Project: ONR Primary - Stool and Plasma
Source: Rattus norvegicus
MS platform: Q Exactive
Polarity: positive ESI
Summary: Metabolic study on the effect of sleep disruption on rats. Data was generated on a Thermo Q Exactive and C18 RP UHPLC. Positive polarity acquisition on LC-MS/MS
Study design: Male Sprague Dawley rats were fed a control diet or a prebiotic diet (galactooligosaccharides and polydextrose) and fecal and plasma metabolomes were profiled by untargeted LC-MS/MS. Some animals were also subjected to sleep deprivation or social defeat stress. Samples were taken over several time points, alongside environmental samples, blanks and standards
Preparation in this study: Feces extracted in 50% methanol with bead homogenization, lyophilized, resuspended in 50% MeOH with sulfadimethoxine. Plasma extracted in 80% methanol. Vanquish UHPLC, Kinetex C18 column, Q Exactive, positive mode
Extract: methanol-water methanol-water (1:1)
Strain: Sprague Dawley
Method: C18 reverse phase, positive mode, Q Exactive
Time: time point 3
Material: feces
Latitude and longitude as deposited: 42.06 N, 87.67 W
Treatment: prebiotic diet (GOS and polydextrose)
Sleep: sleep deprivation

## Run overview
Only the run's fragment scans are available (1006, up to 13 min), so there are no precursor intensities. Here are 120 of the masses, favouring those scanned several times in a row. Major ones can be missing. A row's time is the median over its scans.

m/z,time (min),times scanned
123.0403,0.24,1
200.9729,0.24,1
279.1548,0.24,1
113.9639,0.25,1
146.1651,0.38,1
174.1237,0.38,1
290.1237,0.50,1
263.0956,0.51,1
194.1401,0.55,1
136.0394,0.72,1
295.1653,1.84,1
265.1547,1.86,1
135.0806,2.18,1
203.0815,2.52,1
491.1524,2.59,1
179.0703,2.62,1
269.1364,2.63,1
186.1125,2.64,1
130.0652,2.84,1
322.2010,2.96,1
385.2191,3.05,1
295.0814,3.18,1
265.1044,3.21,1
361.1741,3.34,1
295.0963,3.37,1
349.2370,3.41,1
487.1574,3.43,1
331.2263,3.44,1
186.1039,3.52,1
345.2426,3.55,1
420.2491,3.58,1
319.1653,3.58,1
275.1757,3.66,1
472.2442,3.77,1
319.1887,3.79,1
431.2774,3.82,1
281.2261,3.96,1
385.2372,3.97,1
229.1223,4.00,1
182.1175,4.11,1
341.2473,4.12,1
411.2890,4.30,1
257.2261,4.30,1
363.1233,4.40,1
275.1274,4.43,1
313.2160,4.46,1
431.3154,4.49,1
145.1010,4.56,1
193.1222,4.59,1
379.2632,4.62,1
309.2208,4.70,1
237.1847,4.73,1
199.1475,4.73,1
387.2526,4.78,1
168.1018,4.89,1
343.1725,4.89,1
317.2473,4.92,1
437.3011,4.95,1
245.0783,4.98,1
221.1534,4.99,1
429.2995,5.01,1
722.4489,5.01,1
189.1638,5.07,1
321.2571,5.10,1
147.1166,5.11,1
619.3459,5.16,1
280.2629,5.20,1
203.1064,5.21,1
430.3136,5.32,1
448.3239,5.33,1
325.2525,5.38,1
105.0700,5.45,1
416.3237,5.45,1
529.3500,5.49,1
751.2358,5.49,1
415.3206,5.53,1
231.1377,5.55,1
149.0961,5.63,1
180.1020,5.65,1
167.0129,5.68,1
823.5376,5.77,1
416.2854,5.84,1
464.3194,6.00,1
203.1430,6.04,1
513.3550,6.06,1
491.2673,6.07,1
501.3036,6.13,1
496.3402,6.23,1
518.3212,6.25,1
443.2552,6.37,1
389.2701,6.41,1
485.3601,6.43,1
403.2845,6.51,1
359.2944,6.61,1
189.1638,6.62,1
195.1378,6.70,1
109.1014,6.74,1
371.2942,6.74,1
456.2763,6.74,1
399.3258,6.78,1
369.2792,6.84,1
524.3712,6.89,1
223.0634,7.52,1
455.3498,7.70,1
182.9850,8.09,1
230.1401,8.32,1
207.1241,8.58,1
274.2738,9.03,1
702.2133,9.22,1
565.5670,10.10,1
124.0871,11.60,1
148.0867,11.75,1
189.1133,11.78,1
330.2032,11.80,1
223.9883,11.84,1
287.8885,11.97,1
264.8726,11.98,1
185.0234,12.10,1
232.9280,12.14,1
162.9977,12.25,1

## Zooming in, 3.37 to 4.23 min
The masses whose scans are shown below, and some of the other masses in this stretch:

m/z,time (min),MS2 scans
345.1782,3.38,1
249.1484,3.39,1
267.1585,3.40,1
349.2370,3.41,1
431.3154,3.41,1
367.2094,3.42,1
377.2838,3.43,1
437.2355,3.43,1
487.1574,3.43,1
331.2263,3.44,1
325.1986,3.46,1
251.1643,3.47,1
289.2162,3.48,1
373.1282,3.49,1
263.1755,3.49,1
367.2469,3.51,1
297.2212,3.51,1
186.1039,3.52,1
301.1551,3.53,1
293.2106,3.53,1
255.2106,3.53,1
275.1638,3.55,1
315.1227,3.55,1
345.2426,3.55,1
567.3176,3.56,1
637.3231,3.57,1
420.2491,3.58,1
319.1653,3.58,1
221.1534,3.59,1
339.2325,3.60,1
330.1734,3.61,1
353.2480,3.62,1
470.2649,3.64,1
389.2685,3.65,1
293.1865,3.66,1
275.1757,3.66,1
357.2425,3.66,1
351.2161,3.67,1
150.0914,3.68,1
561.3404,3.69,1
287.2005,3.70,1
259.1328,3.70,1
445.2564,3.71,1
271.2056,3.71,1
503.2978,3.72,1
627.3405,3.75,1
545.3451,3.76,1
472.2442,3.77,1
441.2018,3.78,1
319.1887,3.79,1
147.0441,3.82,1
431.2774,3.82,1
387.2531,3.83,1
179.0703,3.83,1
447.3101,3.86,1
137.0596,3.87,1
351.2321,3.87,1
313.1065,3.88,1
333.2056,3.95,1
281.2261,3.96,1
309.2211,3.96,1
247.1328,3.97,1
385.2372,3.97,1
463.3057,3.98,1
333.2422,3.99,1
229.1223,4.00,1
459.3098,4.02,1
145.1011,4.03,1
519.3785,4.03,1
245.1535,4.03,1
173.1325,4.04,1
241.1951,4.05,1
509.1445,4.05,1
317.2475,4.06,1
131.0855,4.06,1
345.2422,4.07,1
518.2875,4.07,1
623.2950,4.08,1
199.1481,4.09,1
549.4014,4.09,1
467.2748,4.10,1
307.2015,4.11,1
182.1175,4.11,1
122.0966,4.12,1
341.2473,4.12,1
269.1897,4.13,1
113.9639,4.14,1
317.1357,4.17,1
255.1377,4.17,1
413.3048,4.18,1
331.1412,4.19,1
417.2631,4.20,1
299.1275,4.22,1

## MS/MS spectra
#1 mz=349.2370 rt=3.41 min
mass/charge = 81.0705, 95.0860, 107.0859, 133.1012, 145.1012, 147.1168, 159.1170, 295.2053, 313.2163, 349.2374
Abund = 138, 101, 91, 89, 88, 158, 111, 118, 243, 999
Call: Tentatively Alfadolone, CC12CC(=O)C3C(CCC4CC(O)CCC43C)C1CCC2C(=O)CO or a related isomer (C21H32O4, [M+H]+). (p = 0.66).
Possible structures for C21H32O4 [M+H]+ (probability): Alfadolone, CC12CC(=O)C3C(CCC4CC(O)CCC43C)C1CCC2C(=O)CO 0.29 | CC(=O)C1(O)CCC2C3CCC4CC(O)CCC4(C)C3C(=O)CC21C 0.20 | CC(=O)C1CCC2C3CCC4CC(O)C(O)CC4(C)C3C(=O)CC12C 0.07 | something else 0.44
Peaks: m/z 349.2374 C21H33O4+ (precursor) | m/z 313.2163 C21H29O2+ | m/z 295.2053 C21H27O+ | m/z 159.1170 C12H15+ | m/z 147.1168 C11H15+ | m/z 145.1012 C11H13+ | m/z 133.1012 C10H13+ | m/z 107.0859 C8H11+ | m/z 95.0860 C7H11+ | m/z 81.0705 C6H9+

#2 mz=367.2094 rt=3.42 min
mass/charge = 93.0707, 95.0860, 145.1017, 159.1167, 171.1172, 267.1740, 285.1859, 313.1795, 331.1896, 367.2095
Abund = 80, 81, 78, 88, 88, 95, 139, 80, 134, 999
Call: Tentative composition C18H32NaO6+. (p = 0.54).
Peaks: m/z 367.2095 C18H32NaO6+ (precursor) | m/z 171.1172 C13H15+ | m/z 159.1167 C12H15+ | m/z 145.1017 C11H13+ | m/z 95.0860 C7H11+ | m/z 93.0707 C7H9+

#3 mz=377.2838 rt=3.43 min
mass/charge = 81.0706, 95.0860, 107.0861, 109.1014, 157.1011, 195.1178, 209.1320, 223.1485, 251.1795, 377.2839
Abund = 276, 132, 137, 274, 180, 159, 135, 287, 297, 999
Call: Ion formula C27H37O+; adduct and structure open. (p = 0.92).
Peaks: m/z 377.2839 C27H37O+ (precursor) | m/z 251.1795 C19H23+ | m/z 223.1485 C17H19+ | m/z 209.1320 C16H17+ | m/z 195.1178 C15H15+ | m/z 157.1011 C12H13+ | m/z 109.1014 C8H13+ | m/z 107.0861 C8H11+ | m/z 95.0860 C7H11+ | m/z 81.0706 C6H9+

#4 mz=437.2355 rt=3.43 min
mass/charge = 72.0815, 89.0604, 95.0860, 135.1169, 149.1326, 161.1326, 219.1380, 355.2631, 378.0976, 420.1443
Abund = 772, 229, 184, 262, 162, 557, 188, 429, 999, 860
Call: Small ions: 161.1326 C12H17+, 149.1326 C11H17+, 135.1169 C10H15+, 95.0860 C7H11+, 89.0604 C4H9O2+. Often a marker: 89.0604 (polyethylene glycol unit); isomers are possible. No confident formula. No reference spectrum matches.

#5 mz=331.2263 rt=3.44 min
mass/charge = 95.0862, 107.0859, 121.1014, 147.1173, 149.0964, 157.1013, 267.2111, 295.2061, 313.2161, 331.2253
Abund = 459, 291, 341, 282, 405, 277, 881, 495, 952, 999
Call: Elutes with scan 1, and the two masses fit one molecule, C21H32O4, as [M+H]+ there and [M+H-H2O]+ here. That would make the ion C21H31O3+.
Peaks: m/z 331.2253 C21H31O3+ (precursor) | m/z 313.2161 C21H29O2+ | m/z 295.2061 C21H27O+ | m/z 267.2111 C20H27+ | m/z 157.1013 C12H13+ | m/z 147.1173 C11H15+ | m/z 121.1014 C9H13+ | m/z 107.0859 C8H11+ | m/z 95.0862 C7H11+

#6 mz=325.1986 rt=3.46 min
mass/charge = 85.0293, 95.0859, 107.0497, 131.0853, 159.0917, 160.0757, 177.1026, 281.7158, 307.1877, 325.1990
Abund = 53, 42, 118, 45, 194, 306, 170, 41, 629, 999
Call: Precursor loses H2O to 307.1877. Formula candidates: C14H25N6O3+, score 0.68. The first would be C14H24N6O3 as [M+H]+. Assuming C14H25N6O3+: assigned ions: 307.1877 C14H23N6O2+, 177.1026 C10H13N2O+, 160.0757 C10H10NO+, 159.0917 C10H11N2+, 131.0853 C10H11+, 107.0497 C7H7O+, 95.0859 C7H11+, 85.0293 C4H5O2+. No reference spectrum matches.

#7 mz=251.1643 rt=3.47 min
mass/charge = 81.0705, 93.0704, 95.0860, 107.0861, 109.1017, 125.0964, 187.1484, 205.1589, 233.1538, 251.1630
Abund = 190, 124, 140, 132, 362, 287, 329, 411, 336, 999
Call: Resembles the [M+H]+ spectrum of Damsin (C=C1C(=O)OC2C1CCC(C)C1CCC(=O)C12C, m/z 249.1485); the precursor differs by +H2. Ion C15H23O3+, neutral C15H22O3. The scaffold is a hypothesis.
Peaks: m/z 251.1630 C15H23O3+ (precursor) | m/z 233.1538 C15H21O2+ | m/z 205.1589 C14H21O+ | m/z 187.1484 C14H19+ | m/z 125.0964 C8H13O+ | m/z 109.1017 C8H13+ | m/z 107.0861 C8H11+ | m/z 95.0860 C7H11+ | m/z 93.0704 C7H9+ | m/z 81.0705 C6H9+

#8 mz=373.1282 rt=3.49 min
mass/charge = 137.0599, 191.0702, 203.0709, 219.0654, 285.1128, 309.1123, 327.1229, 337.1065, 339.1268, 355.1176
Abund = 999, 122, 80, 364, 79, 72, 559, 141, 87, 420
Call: Ion formula C20H21O7+; adduct and structure open. (p = 1.00).
Peaks: m/z 355.1176 C20H19O6+ | m/z 327.1229 C19H19O5+ | m/z 309.1123 C19H17O4+ | m/z 285.1128 C17H17O4+ | m/z 219.0654 C12H11O4+ | m/z 203.0709 C12H11O3+ | m/z 191.0702 C11H11O3+ | m/z 137.0599 C8H9O2+

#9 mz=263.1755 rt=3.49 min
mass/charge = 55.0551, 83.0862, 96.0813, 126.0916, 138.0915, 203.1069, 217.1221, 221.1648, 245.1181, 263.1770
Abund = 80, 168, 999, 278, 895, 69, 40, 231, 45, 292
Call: Tentative composition C15H23N2O2+. (p = 0.58).
Peaks: m/z 263.1770 C15H23N2O2+ (precursor) | m/z 221.1648 C13H21N2O+ | m/z 217.1221 C14H17O2+ | m/z 203.1069 C13H15O2+ | m/z 138.0915 C8H12NO+ | m/z 126.0916 C7H12NO+ | m/z 96.0813 C6H10N+ | m/z 83.0862 C6H11+ | m/z 55.0551 C4H7+

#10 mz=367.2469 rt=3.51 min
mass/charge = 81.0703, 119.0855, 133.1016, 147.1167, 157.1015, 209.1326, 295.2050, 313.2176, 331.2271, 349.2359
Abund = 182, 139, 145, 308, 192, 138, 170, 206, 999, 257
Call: Likely formula C21H34O5 ([M+H]+, ion C21H35O5+). (p = 0.93). Likely class: Steroids and steroid derivatives.
Possible structures for C21H34O5 [M+H]+ (probability): Cortolone, CC12CCC(O)CC1CCC1C2C(=O)CC2(C)C1CCC2(O)C(O)CO 0.19 | CC12CC(=O)C3C(CCC4C(O)C(O)CCC43C)C1CCC2C(O)CO (in silico) 0.03 | something else 0.78
Peaks: m/z 331.2271 C21H31O3+ | m/z 313.2176 C21H29O2+ | m/z 157.1015 C12H13+ | m/z 147.1167 C11H15+ | m/z 133.1016 C10H13+ | m/z 119.0855 C9H11+ | m/z 81.0703 C6H9+

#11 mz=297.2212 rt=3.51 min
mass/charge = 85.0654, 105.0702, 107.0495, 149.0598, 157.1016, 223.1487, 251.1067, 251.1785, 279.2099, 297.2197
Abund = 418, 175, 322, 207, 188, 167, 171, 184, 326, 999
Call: Small ions: 157.1016 C12H13+, 107.0495 C7H7O+, 105.0702 C8H9+, 85.0654 C5H9O+. No confident formula. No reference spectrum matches.

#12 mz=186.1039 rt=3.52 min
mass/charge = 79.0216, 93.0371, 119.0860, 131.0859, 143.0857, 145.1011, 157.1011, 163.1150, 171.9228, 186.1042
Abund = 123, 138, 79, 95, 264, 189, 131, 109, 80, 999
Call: Small ions: 157.1011 C12H13+, 145.1011 C11H13+, 143.0857 C11H11+, 131.0859 C10H11+, 119.0860 C9H11+. No confident formula. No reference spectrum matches.

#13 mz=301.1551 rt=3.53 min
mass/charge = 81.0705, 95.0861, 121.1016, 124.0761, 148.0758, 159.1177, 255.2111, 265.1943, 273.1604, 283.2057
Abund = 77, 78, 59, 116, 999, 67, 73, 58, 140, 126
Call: Tentative composition C17H21N2O3+. (p = 0.59).
Peaks: m/z 273.1604 C16H21N2O2+ | m/z 159.1177 C12H15+ | m/z 148.0758 C9H10NO+ | m/z 124.0761 C7H10NO+ | m/z 121.1016 C9H13+ | m/z 95.0861 C7H11+ | m/z 81.0705 C6H9+

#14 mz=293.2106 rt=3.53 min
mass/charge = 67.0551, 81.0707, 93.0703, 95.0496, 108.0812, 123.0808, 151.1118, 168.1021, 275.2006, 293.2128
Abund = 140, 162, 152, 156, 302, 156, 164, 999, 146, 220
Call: Ion formula C18H29O3+; adduct and structure open. (p = 0.97).
Peaks: m/z 293.2128 C18H29O3+ (precursor) | m/z 275.2006 C18H27O2+ | m/z 151.1118 C10H15O+ | m/z 123.0808 C8H11O+ | m/z 95.0496 C6H7O+ | m/z 93.0703 C7H9+ | m/z 81.0707 C6H9+ | m/z 67.0551 C5H7+

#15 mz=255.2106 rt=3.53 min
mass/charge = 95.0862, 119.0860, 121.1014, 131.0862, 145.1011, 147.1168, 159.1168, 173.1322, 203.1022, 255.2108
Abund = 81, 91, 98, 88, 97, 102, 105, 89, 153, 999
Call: Ion formula C19H27+; adduct and structure open. (p = 1.00).
Peaks: m/z 255.2108 C19H27+ (precursor) | m/z 173.1322 C13H17+ | m/z 159.1168 C12H15+ | m/z 147.1168 C11H15+ | m/z 145.1011 C11H13+ | m/z 131.0862 C10H11+ | m/z 121.1014 C9H13+ | m/z 119.0860 C9H11+ | m/z 95.0862 C7H11+

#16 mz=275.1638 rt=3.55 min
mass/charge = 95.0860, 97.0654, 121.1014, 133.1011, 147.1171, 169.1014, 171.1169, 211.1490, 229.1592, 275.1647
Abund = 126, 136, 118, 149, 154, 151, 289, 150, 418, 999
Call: Likely formula C17H22O3 ([M+H]+, ion C17H23O3+). (p = 0.91).
Possible structures for C17H22O3 [M+H]+ (probability): CC12CCCC3(OC1=O)C2CC=C1CC(=O)CCC13C 0.19 | CC1(C(=O)O)CCCC2(C)C3=CC(=O)CCC3=CCC12 0.07 | CC12CCC(=O)C=C1CCC1C2=CCCC1(C)C(=O)O 0.06 | CC1C(=O)CCC2(C)C1=CCC1(C(=O)O)CCCC=C21 0.05 | something else 0.63
Peaks: m/z 275.1647 C17H23O3+ (precursor) | m/z 229.1592 C16H21O+ | m/z 211.1490 C16H19+ | m/z 171.1169 C13H15+ | m/z 169.1014 C13H13+ | m/z 147.1171 C11H15+ | m/z 133.1011 C10H13+ | m/z 121.1014 C9H13+ | m/z 97.0654 C6H9O+ | m/z 95.0860 C7H11+

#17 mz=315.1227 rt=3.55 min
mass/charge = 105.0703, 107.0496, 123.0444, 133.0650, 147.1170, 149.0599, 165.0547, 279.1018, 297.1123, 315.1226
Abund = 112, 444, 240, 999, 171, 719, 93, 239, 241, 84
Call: Likely formula C18H18O5 ([M+H]+, ion C18H19O5+). (p = 0.95).
Possible structures for C18H18O5 [M+H]+ (probability): 5-Hydroxyenterolactone, O=C1OCC(Cc2cccc(O)c2)C1Cc1cc(O)cc(O)c1 0.26 | 4'-Hydroxyenterolactone, O=C1OCC(Cc2ccc(O)c(O)c2)C1Cc1cccc(O)c1 0.10 | 4-Hydroxyenterolactone, O=C1OCC(Cc2cccc(O)c2)C1Cc1ccc(O)c(O)c1 0.08 | 6'-Hydroxyenterolactone, O=C1OCC(Cc2cc(O)ccc2O)C1Cc1cccc(O)c1 0.04 | 6-Hydroxyenterolactone, O=C1OCC(Cc2cccc(O)c2)C1Cc1cc(O)ccc1O 0.04 | something else 0.48
Peaks: m/z 315.1226 C18H19O5+ (precursor) | m/z 297.1123 C18H17O4+ | m/z 279.1018 C18H15O3+ | m/z 165.0547 C9H9O3+ | m/z 149.0599 C9H9O2+ | m/z 147.1170 C11H15+ | m/z 133.0650 C9H9O+ | m/z 123.0444 C7H7O2+ | m/z 107.0496 C7H7O+ | m/z 105.0703 C8H9+

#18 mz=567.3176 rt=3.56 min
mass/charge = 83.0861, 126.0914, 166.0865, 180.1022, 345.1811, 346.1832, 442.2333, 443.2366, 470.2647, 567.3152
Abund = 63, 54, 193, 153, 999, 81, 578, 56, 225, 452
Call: Small ions: 126.0914 C7H12NO+, 83.0861 C6H11+. Formula candidates: C31H43N4O6+, score 0.17. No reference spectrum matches.

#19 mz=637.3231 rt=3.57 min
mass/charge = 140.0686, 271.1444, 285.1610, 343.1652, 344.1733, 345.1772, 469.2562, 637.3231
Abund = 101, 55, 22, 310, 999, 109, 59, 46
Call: Tentative composition C34H45N4O8+. Another ion of the same compound would help confirm this. (p = 0.64).
Peaks: m/z 637.3231 C34H45N4O8+ (precursor) | m/z 469.2562 C23H37N2O8+ | m/z 344.1733 C19H24N2O4+• | m/z 343.1652 C19H23N2O4+ | m/z 271.1444 C16H19N2O2+ | m/z 140.0686 C5H8N4O+•

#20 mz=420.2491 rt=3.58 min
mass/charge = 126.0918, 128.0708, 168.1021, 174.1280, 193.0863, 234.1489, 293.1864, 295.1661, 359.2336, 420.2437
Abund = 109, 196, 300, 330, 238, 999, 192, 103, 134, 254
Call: Tentative composition C22H34N3O5+. (p = 0.76).
Peaks: m/z 359.2336 C21H31N2O3+ | m/z 295.1661 C15H23N2O4+ | m/z 293.1864 C16H25N2O3+ | m/z 234.1489 C14H20NO2+ | m/z 193.0863 C11H13O3+ | m/z 174.1280 C12H16N+ | m/z 168.1021 C9H14NO2+ | m/z 128.0708 C6H10NO2+ | m/z 126.0918 C7H12NO+

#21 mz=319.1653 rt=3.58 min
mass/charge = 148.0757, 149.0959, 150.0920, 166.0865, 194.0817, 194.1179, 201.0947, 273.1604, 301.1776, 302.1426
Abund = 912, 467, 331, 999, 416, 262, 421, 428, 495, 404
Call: Likely formula C17H22N2O4 ([M+H]+, ion C17H23N2O4+). (p = 0.85).
Peaks: m/z 273.1604 C16H21N2O2+ | m/z 194.1179 C11H16NO2+ | m/z 194.0817 C10H12NO3+ | m/z 166.0865 C9H12NO2+ | m/z 150.0920 C9H12NO+ | m/z 149.0959 C10H13O+ | m/z 148.0757 C9H10NO+

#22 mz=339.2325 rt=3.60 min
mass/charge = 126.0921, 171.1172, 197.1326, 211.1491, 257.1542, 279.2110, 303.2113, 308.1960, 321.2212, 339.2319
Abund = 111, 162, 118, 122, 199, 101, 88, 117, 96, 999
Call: Tentative composition C23H31O2+. This scan alone may not settle the call. (p = 0.81).
Peaks: m/z 339.2319 C23H31O2+ (precursor) | m/z 321.2212 C23H29O+ | m/z 303.2113 C23H27+ | m/z 279.2110 C21H27+ | m/z 257.1542 C17H21O2+ | m/z 211.1491 C16H19+ | m/z 197.1326 C15H17+ | m/z 171.1172 C13H15+

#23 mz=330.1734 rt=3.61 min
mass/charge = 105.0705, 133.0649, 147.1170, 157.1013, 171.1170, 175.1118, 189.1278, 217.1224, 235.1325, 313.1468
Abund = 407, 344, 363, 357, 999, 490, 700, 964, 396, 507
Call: Ion formula C16H28NO4S+; adduct and structure open. (p = 0.92).
Peaks: m/z 313.1468 C16H25O4S+ | m/z 235.1325 C14H19O3+ | m/z 217.1224 C14H17O2+ | m/z 189.1278 C13H17O+ | m/z 175.1118 C12H15O+ | m/z 171.1170 C13H15+ | m/z 157.1013 C12H13+ | m/z 147.1170 C11H15+ | m/z 133.0649 C9H9O+ | m/z 105.0705 C8H9+

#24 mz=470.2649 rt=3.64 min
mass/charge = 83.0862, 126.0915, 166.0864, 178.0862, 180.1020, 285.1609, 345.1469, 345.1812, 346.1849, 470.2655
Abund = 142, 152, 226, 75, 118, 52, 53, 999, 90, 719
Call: Tentative composition C26H36N3O5+. Possibly formed in the source. (p = 0.83).
Peaks: m/z 470.2655 C26H36N3O5+ (precursor) | m/z 345.1812 C19H25N2O4+ | m/z 285.1609 C17H21N2O2+ | m/z 180.1020 C10H14NO2+ | m/z 178.0862 C10H12NO2+ | m/z 166.0864 C9H12NO2+ | m/z 126.0915 C7H12NO+ | m/z 83.0862 C6H11+

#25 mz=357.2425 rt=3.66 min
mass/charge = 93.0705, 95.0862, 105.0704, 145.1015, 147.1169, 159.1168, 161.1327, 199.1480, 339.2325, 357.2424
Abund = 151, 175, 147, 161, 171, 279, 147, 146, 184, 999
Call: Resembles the [M+H-H2O]+ spectrum of 7-hydroxy-10-(hydroxymethyl)-4,8,11,15-tetramethylbicyclo[11.2.0]pentadeca-4,8,14-trien-6-one (CC1=CC(=O)C(O)C(C)=CC(CO)C(C)CC2C=C(C)C2CC1, m/z 301.2162); the precursor differs by +C3H4O. That gives C23H33O3+. The link is tentative.
Peaks: m/z 357.2424 C23H33O3+ (precursor) | m/z 339.2325 C23H31O2+ | m/z 199.1480 C15H19+ | m/z 161.1327 C12H17+ | m/z 159.1168 C12H15+ | m/z 147.1169 C11H15+ | m/z 145.1015 C11H13+ | m/z 105.0704 C8H9+ | m/z 95.0862 C7H11+ | m/z 93.0705 C7H9+

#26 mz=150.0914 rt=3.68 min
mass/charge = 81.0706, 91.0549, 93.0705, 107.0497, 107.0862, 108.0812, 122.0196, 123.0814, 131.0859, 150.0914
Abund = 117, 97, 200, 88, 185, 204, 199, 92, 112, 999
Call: Ion formula C9H12NO+; adduct and structure open. (p = 1.00).
Peaks: m/z 150.0914 C9H12NO+ (precursor) | m/z 123.0814 C8H11O+ | m/z 108.0812 C7H10N+ | m/z 107.0862 C8H11+ | m/z 107.0497 C7H7O+ | m/z 93.0705 C7H9+ | m/z 91.0549 C7H7+ | m/z 81.0706 C6H9+

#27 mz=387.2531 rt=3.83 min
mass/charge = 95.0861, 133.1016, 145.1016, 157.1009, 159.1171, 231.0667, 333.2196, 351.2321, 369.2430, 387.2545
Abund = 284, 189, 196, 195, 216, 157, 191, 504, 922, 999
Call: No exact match. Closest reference: Gitoxigenin, CC12CCC(O)CC1CCC1C2CCC2(C)C(C3=CC(=O)OC3)C(O)CC12O ([M+H-H2O]+ 373.2373), shifted by +14.0157 (+CH2). Ion formula C24H35O4+. The formula is firmer than the structure.
Peaks: m/z 387.2545 C24H35O4+ (precursor) | m/z 369.2430 C24H33O3+ | m/z 351.2321 C24H31O2+ | m/z 159.1171 C12H15+ | m/z 157.1009 C12H13+ | m/z 145.1016 C11H13+ | m/z 133.1016 C10H13+ | m/z 95.0861 C7H11+

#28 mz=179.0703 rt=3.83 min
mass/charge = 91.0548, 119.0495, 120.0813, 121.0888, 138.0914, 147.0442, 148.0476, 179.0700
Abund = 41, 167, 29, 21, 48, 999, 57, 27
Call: Likely Methyl 4-hydroxycinnamate, COC(=O)C=Cc1ccc(O)cc1 or a close isomer (C10H10O3, [M+H]+). (p = 0.75). Likely class: Cinnamic acids and derivatives.
Possible structures for C10H10O3 [M+H]+ (probability): Methyl 4-hydroxycinnamate, COC(=O)C=Cc1ccc(O)cc1 0.41 | methyl (2E)-3-(3-hydroxyphenyl)acrylate, COC(=O)C=Cc1cccc(O)c1 0.04 | something else 0.55
Peaks: m/z 179.0700 C10H11O3+ (precursor) | m/z 147.0442 C9H7O2+ | m/z 119.0495 C8H7O+ | m/z 91.0548 C7H7+

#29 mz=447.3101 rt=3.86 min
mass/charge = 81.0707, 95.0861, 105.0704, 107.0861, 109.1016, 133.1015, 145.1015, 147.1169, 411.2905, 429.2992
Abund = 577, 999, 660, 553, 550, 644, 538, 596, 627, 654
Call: Ion formula C27H43O5+; adduct and structure open. (p = 0.99).
Peaks: m/z 411.2905 C27H39O3+ | m/z 147.1169 C11H15+ | m/z 145.1015 C11H13+ | m/z 133.1015 C10H13+ | m/z 109.1016 C8H13+ | m/z 107.0861 C8H11+ | m/z 105.0704 C8H9+ | m/z 95.0861 C7H11+ | m/z 81.0707 C6H9+

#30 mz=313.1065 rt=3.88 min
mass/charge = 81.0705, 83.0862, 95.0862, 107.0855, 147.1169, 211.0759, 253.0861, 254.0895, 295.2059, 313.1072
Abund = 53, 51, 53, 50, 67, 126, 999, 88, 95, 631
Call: Tentative composition C18H17O5+. (p = 0.63).
Possible structures for C18H16O5 [M+H]+ (probability): Combretastatin D-1, O=C1CCc2ccc(O)c(c2)Oc2ccc(cc2)C2OC2CO1 0.26 | O=C1CCc2ccc(O)c(c2)Oc2cccc(c2)C2OC2CO1 0.04 | something else 0.70
Peaks: m/z 313.1072 C18H17O5+ (precursor) | m/z 253.0861 C16H13O3+ | m/z 211.0759 C14H11O2+ | m/z 107.0855 C8H11+ | m/z 95.0862 C7H11+ | m/z 83.0862 C6H11+ | m/z 81.0705 C6H9+

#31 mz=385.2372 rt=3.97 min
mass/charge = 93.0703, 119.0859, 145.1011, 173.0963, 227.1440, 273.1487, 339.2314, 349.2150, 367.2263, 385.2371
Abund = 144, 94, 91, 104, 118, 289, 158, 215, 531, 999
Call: Ion formula C24H33O4+; adduct and structure open. (p = 1.00). Likely class: Steroids and steroid derivatives.
Peaks: m/z 385.2371 C24H33O4+ (precursor) | m/z 367.2263 C24H31O3+ | m/z 273.1487 C17H21O3+ | m/z 227.1440 C16H19O+ | m/z 173.0963 C12H13O+ | m/z 145.1011 C11H13+ | m/z 119.0859 C9H11+ | m/z 93.0703 C7H9+

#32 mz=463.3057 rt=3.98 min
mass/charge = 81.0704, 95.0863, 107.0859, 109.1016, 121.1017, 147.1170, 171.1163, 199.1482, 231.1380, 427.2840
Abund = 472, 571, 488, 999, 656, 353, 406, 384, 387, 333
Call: Tentative composition C27H43O6+. (p = 0.80).
Peaks: m/z 427.2840 C27H39O4+ | m/z 231.1380 C15H19O2+ | m/z 199.1482 C15H19+ | m/z 171.1163 C13H15+ | m/z 147.1170 C11H15+ | m/z 121.1017 C9H13+ | m/z 109.1016 C8H13+ | m/z 107.0859 C8H11+ | m/z 95.0863 C7H11+ | m/z 81.0704 C6H9+

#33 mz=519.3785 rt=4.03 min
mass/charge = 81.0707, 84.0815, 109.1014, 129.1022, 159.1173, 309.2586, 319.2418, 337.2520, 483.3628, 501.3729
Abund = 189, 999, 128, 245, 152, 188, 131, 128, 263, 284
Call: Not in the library, but it fragments like Lys-HDCA (CC(CCC(=O)NC(CCCCN)C(=O)O)C1CCC2C3CC(O)C4CC(O)CCC4(C)C3CCC12C) offset by -2.0157 = -H2. Likely C30H50N2O5, observed as [M+H]+. Treat the relationship as a lead only.
Peaks: m/z 159.1173 C12H15+ | m/z 129.1022 C6H13N2O+ | m/z 109.1014 C8H13+ | m/z 84.0815 C5H10N+ | m/z 81.0707 C6H9+

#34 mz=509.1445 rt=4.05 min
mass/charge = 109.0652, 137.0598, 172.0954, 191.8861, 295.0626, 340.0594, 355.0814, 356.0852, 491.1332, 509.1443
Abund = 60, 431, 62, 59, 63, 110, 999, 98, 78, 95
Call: Ion formula C27H25O10+; adduct and structure open. (p = 0.98).
Peaks: m/z 509.1443 C27H25O10+ (precursor) | m/z 491.1332 C27H23O9+ | m/z 355.0814 C19H15O7+ | m/z 340.0594 C18H12O7+• | m/z 137.0598 C8H9O2+ | m/z 109.0652 C7H9O+

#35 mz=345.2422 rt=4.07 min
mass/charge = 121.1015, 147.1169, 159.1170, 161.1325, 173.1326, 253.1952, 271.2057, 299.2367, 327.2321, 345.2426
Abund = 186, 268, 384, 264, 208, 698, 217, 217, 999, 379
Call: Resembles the [M+H-H2O]+ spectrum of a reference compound (CC1(C(=O)O)CCCC2(C)C1CCC13CC(CCC21)C1(CO)OC31, m/z 317.2111); the precursor differs by +C2H4. That gives C22H33O3+. The link is tentative.
Peaks: m/z 345.2426 C22H33O3+ (precursor) | m/z 327.2321 C22H31O2+ | m/z 299.2367 C21H31O+ | m/z 271.2057 C19H27O+ | m/z 253.1952 C19H25+ | m/z 173.1326 C13H17+ | m/z 161.1325 C12H17+ | m/z 159.1170 C12H15+ | m/z 147.1169 C11H15+ | m/z 121.1015 C9H13+

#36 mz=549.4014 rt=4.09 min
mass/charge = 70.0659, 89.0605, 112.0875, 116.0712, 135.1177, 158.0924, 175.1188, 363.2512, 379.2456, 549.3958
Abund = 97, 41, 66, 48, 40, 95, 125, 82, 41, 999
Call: Small ions: 158.0924 C6H12N3O2+, 116.0712 C5H10NO2+, 112.0875 C5H10N3+. No confident formula. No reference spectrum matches.

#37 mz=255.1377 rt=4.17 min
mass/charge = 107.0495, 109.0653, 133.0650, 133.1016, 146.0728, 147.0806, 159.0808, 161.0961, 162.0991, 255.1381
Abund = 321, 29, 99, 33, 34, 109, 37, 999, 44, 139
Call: Ion formula C17H19O2+; adduct and structure open. (p = 1.00).
Peaks: m/z 255.1381 C17H19O2+ (precursor) | m/z 161.0961 C11H13O+ | m/z 147.0806 C10H11O+ | m/z 133.0650 C9H9O+ | m/z 107.0495 C7H7O+

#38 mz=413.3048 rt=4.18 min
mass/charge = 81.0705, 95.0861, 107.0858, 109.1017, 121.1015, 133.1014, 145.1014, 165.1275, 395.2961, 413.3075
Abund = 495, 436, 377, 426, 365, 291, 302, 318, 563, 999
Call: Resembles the [M+H-H2O]+ spectrum of 9-acetyl-17-hydroxy-10,14-dimethyl-20-oxahexacyclo[11.9.0.0<2,10>.0<4,9>.0<14, 19>.0<19,21>]docosane (CC(=O)C12CCCCC1CC1C3CC4OC45CC(O)CCC5(C)C3CCC12C, m/z 369.2788); the precursor differs by +C2H4O. Ion formula C27H41O3+. Treat the relationship as a lead only.
Peaks: m/z 413.3075 C27H41O3+ (precursor) | m/z 395.2961 C27H39O2+ | m/z 165.1275 C11H17O+ | m/z 145.1014 C11H13+ | m/z 133.1014 C10H13+ | m/z 121.1015 C9H13+ | m/z 109.1017 C8H13+ | m/z 107.0858 C8H11+ | m/z 95.0861 C7H11+ | m/z 81.0705 C6H9+

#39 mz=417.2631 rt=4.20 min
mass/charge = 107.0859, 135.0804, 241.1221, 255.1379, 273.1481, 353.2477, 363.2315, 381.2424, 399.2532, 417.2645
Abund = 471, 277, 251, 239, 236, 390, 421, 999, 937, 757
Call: Ion formula C25H37O5+; adduct and structure open. (p = 1.00).
Peaks: m/z 417.2645 C25H37O5+ (precursor) | m/z 399.2532 C25H35O4+ | m/z 381.2424 C25H33O3+ | m/z 363.2315 C25H31O2+ | m/z 353.2477 C24H33O2+ | m/z 273.1481 C17H21O3+ | m/z 255.1379 C17H19O2+ | m/z 241.1221 C16H17O2+ | m/z 135.0804 C9H11O+ | m/z 107.0859 C8H11+

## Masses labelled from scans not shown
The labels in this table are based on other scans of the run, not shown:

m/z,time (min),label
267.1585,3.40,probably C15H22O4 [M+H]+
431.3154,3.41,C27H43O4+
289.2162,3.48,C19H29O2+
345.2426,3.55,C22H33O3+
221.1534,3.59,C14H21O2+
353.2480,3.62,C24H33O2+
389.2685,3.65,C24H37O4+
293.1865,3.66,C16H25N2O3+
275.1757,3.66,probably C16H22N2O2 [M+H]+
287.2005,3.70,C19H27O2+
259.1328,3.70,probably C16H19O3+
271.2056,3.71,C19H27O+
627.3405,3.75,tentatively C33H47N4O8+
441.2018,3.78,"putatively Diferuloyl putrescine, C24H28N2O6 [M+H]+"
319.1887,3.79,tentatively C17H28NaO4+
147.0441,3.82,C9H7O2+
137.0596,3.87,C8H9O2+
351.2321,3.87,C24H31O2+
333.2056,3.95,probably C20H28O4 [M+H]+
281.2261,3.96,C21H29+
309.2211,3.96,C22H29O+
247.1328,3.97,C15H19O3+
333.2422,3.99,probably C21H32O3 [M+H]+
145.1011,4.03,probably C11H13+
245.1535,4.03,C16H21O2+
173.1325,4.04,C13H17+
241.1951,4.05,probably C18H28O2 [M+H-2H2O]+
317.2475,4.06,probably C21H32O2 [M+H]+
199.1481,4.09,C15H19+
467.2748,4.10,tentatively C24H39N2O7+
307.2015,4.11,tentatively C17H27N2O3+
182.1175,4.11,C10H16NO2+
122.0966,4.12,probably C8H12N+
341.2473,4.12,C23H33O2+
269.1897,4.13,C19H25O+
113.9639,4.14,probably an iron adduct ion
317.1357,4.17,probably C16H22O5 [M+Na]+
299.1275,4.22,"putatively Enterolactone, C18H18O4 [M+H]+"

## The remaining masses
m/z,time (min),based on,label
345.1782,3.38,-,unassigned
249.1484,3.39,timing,probably [M+H-H2O]+ of the molecule that gives 267.1585 (C15H22O4)
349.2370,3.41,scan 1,"tentatively Alfadolone or an isomer, C21H32O4 [M+H]+"
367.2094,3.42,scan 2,tentatively C18H32NaO6+
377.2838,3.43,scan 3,C27H37O+
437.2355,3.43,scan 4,unassigned
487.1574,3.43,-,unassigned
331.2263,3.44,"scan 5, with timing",probably [M+H-H2O]+ of the molecule that gives 349.2370 (tentatively Alfadolone or an isomer)
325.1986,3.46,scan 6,unassigned
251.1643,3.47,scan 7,probably C15H22O3 [M+H]+
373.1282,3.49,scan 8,C20H21O7+
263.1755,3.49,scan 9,tentatively C15H23N2O2+
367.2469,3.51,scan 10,probably C21H34O5 [M+H]+
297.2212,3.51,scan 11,unassigned
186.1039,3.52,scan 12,unassigned
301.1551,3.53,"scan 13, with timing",probably [M+H-H2O]+ of the molecule that gives 319.1653 (C17H22N2O4)
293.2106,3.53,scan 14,C18H29O3+
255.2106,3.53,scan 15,C19H27+
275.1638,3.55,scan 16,probably C17H22O3 [M+H]+
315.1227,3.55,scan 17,probably C18H18O5 [M+H]+
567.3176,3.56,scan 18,unassigned
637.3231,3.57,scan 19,tentatively C34H45N4O8+
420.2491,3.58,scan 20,tentatively C22H34N3O5+
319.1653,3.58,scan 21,probably C17H22N2O4 [M+H]+
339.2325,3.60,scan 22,tentatively C23H31O2+
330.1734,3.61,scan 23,C16H28NO4S+
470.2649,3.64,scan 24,tentatively C26H36N3O5+
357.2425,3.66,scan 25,C23H33O3+
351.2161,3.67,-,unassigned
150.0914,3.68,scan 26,C9H12NO+
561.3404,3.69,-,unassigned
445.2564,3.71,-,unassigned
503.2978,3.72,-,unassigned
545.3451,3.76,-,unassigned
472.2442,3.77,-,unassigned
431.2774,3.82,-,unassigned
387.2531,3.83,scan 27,C24H35O4+
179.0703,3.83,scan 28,"likely Methyl 4-hydroxycinnamate or an isomer, C10H10O3 [M+H]+"
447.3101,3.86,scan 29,C27H43O5+
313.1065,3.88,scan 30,tentatively C18H17O5+
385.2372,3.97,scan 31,C24H33O4+
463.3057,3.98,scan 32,tentatively C27H43O6+
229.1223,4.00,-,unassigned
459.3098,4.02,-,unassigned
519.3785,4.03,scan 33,probably C30H50N2O5 [M+H]+
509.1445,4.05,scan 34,C27H25O10+
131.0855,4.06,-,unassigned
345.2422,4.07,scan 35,C22H33O3+
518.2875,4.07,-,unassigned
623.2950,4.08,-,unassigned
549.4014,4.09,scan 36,unassigned
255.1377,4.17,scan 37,C17H19O2+
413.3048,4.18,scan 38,C27H41O3+
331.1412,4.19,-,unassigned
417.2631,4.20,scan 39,C25H37O5+

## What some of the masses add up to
- At 3.40 min, 2 masses probably come from one molecule, C15H22O4: 267.1585 [M+H]+ and 249.1484 [M+H-H2O]+.
- At 3.41 min, 2 masses probably come from one molecule, tentatively Alfadolone or an isomer (C21H32O4): 349.2370 [M+H]+ and 331.2263 [M+H-H2O]+.
- At 3.58 min, 2 masses probably come from one molecule, C17H22N2O4: 319.1653 [M+H]+ and 301.1551 [M+H-H2O]+.